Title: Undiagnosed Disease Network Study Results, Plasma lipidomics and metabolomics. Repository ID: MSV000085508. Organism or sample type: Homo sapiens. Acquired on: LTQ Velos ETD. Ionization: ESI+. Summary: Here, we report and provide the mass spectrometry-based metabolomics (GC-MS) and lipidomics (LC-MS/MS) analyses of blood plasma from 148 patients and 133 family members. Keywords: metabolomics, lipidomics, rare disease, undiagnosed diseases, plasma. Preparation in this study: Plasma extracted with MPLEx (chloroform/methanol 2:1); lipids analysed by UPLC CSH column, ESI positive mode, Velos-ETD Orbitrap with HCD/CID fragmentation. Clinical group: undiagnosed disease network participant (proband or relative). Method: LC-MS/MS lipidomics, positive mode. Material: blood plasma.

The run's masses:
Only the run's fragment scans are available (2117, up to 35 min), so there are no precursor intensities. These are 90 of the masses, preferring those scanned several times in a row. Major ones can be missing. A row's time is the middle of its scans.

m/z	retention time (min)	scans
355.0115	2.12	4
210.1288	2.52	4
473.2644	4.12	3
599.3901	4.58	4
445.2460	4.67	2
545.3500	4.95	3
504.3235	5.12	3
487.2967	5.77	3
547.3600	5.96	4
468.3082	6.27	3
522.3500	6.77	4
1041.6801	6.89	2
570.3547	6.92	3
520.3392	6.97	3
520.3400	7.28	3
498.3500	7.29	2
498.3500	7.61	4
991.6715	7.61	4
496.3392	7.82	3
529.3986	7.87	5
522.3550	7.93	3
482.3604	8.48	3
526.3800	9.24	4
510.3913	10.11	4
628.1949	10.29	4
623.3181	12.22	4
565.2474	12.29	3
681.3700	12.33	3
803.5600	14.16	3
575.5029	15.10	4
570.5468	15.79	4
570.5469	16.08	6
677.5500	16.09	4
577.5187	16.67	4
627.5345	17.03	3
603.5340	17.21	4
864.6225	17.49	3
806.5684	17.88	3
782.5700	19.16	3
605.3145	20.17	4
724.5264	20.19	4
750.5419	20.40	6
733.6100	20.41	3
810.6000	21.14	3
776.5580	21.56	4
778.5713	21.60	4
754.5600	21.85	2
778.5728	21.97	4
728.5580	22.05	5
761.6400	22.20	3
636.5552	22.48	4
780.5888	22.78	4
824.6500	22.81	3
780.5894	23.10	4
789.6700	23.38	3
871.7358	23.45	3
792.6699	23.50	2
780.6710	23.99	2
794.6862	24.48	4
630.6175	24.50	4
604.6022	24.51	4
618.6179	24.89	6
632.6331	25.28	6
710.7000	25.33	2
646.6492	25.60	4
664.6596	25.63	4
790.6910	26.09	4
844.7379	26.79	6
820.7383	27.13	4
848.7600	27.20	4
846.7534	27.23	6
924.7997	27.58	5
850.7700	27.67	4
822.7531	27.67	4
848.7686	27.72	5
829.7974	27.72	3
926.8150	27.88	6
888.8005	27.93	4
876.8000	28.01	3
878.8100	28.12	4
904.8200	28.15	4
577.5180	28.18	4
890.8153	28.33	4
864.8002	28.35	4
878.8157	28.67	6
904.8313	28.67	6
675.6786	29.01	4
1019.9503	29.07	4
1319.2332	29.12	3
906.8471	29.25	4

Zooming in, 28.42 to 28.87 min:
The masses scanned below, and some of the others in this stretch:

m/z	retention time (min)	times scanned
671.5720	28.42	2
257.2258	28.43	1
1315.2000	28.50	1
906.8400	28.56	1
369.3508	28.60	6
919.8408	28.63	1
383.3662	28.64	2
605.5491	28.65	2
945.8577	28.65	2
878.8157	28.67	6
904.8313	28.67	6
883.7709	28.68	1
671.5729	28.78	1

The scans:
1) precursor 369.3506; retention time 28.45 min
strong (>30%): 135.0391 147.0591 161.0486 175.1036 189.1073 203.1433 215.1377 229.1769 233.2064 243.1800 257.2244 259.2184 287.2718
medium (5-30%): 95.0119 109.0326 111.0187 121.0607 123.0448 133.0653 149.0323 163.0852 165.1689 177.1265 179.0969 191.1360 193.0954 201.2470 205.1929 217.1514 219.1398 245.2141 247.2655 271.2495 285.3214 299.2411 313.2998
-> Best ion formula, uncertain: C27H45+. This scan alone may not settle the call. Much of the strong signal is not assigned to this ion.

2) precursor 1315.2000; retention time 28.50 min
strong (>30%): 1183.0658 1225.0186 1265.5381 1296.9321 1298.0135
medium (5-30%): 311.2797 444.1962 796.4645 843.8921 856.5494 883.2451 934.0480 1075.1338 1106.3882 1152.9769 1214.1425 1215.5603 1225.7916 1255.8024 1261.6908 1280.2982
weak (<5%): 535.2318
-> The ion is C90H156NO4+. This ion alone may not settle the call. Much of the strong signal is not assigned to this ion.

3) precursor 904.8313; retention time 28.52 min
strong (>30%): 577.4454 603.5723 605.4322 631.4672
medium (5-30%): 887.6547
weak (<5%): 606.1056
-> Best ion formula, uncertain: C57H110NO6+. Much of the strong signal is not assigned to this ion.

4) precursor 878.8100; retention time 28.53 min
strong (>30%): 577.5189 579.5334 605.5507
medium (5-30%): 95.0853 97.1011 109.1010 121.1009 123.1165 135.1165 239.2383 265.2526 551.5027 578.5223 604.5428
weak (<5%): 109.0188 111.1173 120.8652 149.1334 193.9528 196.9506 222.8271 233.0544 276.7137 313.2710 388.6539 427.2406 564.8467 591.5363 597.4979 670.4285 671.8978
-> Best ion formula, uncertain: C55H106NO6+. The selected precursor is its M+2 isotope peak.

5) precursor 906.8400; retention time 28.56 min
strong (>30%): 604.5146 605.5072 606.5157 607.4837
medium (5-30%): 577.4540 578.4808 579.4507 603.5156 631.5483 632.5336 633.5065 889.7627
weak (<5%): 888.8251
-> The ion is C57H110NO6+. The selected precursor is its M+2 isotope peak.

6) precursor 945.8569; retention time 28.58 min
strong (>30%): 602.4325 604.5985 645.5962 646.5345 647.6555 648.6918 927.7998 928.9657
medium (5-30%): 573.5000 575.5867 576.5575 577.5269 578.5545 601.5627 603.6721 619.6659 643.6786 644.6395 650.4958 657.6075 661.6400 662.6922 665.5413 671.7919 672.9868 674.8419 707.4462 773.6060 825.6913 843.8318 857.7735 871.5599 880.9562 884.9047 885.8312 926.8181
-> Best ion formula, uncertain: C59H113N2O6+. This ion alone may not settle the call.

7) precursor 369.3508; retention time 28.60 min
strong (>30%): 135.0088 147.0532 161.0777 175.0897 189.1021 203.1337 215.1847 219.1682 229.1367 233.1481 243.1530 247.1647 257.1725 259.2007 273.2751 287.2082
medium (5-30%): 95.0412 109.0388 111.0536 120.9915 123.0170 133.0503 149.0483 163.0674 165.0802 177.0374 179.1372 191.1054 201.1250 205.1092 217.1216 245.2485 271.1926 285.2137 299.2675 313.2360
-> The ion is C27H45+. This scan alone may not settle the call. Much of the strong signal is not assigned to this ion.

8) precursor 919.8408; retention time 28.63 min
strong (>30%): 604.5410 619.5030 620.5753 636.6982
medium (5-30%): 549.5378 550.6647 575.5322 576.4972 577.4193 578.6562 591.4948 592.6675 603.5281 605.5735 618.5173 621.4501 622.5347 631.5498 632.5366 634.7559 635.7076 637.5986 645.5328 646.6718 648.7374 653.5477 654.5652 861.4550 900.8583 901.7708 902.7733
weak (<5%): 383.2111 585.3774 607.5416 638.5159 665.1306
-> The ion is C57H111N2O6+. This ion alone may not settle the call.

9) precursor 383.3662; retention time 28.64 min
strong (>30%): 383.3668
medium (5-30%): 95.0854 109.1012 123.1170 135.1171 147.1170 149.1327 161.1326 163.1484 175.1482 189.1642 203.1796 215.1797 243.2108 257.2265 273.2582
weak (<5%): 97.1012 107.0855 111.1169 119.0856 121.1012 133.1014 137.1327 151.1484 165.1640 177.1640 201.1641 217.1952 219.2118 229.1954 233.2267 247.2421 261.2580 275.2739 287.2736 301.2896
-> The ion is C28H47+. Likely class: Steroids and steroid derivatives.
Assigned peaks:
- 383.3668 C28H47+ (precursor)
- 301.2896 C22H37+
- 287.2736 C21H35+
- 275.2739 C20H35+
- 273.2582 C20H33+
- 261.2580 C19H33+
- 257.2265 C19H29+
- 247.2421 C18H31+
- 243.2108 C18H27+
- 233.2267 C17H29+
- 229.1954 C17H25+
- 219.2118 C16H27+
- 217.1952 C16H25+
- 215.1797 C16H23+
- 203.1796 C15H23+
- 201.1641 C15H21+
- 189.1642 C14H21+
- 177.1640 C13H21+
- 175.1482 C13H19+
- 165.1640 C12H21+
- 163.1484 C12H19+
- 161.1326 C12H17+
- 151.1484 C11H19+
- 149.1327 C11H17+
- 147.1170 C11H15+
- 137.1327 C10H17+
- 135.1171 C10H15+
- 133.1014 C10H13+
- 123.1170 C9H15+
- 121.1012 C9H13+
- 119.0856 C9H11+
- 111.1169 C8H15+
- 109.1012 C8H13+
- 107.0855 C8H11+
- 97.1012 C7H13+
- 95.0854 C7H11+

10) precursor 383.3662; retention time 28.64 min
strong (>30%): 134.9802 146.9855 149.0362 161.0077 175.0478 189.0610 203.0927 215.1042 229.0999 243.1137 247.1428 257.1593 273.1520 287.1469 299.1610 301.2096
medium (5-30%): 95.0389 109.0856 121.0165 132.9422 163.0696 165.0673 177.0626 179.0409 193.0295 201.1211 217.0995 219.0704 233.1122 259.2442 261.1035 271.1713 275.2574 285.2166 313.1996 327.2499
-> The ion is C28H47+. This scan alone may not settle the call. Much of the strong signal is not assigned to this ion.

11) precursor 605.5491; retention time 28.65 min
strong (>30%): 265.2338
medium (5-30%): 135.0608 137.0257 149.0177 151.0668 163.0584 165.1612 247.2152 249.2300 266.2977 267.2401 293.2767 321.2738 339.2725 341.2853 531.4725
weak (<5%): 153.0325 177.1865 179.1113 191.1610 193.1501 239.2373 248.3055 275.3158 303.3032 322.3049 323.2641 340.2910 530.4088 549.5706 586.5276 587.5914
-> The ion is C39H73O4+. This scan alone may not settle the call. Much of the strong signal is not assigned to this ion.

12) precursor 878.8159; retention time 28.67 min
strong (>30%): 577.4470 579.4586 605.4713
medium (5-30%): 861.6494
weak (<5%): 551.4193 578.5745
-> Best ion formula, uncertain: C55H108NO6+. Much of the strong signal is not assigned to this ion.

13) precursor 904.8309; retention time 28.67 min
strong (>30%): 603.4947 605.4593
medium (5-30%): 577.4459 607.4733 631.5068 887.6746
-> The ion is C57H110NO6+. This scan alone may not settle the call. Much of the strong signal is not assigned to this ion.

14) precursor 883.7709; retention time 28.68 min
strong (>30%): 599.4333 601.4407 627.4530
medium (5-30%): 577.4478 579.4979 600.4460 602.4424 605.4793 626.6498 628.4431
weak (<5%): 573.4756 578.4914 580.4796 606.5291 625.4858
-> Best ion formula, uncertain: C55H104NaO6+. This scan alone may not settle the call.

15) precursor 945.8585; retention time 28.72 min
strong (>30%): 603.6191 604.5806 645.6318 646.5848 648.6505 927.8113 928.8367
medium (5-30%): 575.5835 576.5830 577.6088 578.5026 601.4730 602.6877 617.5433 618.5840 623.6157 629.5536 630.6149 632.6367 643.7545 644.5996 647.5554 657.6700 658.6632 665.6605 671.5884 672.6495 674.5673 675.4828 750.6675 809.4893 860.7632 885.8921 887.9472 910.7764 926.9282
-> Best ion formula, uncertain: C59H113N2O6+. This ion alone may not settle the call.
Assigned peaks:
- 928.8367 C59H110NO6+
- 672.6495 C41H86NO5+
- 665.6605 C47H85O+
- 645.6318 C42H81N2O2+
- 644.5996 C42H78NO3+
- 632.6367 C42H82NO2+
- 623.6157 C44H79O+
- 618.5840 C40H76NO3+
- 603.6191 C40H79N2O+
- 578.5026 C35H66N2O4+•

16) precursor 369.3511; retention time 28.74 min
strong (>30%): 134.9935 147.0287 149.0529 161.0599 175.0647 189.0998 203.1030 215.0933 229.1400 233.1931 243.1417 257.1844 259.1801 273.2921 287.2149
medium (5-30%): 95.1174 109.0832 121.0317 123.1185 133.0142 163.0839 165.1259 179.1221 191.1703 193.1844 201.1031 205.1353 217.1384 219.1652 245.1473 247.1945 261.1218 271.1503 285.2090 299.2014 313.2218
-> The ion is C27H45+. This scan alone may not settle the call. Much of the strong signal is not assigned to this ion.

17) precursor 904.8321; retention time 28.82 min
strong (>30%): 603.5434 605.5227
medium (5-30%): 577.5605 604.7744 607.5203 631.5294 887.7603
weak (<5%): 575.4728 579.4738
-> Best ion formula, uncertain: C57H110NO6+. Much of the strong signal is not assigned to this ion.

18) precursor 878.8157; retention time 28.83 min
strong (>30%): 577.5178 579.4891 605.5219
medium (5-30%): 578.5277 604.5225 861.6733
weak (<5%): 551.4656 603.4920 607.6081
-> Best ion formula, uncertain: C55H108NO6+. This scan alone may not settle the call.

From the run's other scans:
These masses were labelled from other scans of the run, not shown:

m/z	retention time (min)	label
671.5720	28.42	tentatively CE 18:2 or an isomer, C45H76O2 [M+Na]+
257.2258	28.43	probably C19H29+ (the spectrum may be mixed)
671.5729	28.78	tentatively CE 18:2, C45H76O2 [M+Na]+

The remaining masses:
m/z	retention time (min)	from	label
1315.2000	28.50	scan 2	probably C90H156NO4+ (the spectrum may be mixed)
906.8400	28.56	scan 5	perhaps an isotope peak of C57H110NO6+
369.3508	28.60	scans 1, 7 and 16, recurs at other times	tentatively C27H45+ (the spectrum may be mixed) (perhaps background, or a peak's tail)
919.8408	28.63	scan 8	probably C57H111N2O6+
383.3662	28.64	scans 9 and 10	C28H47+
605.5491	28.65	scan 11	probably C39H73O4+ (the spectrum may be mixed)
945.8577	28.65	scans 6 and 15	tentatively C59H113N2O6+
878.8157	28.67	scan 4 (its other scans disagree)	perhaps an isotope peak of C55H106NO6+
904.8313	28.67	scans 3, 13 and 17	tentatively C57H110NO6+ (the spectrum may be mixed)
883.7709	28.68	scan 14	tentatively C55H104NaO6+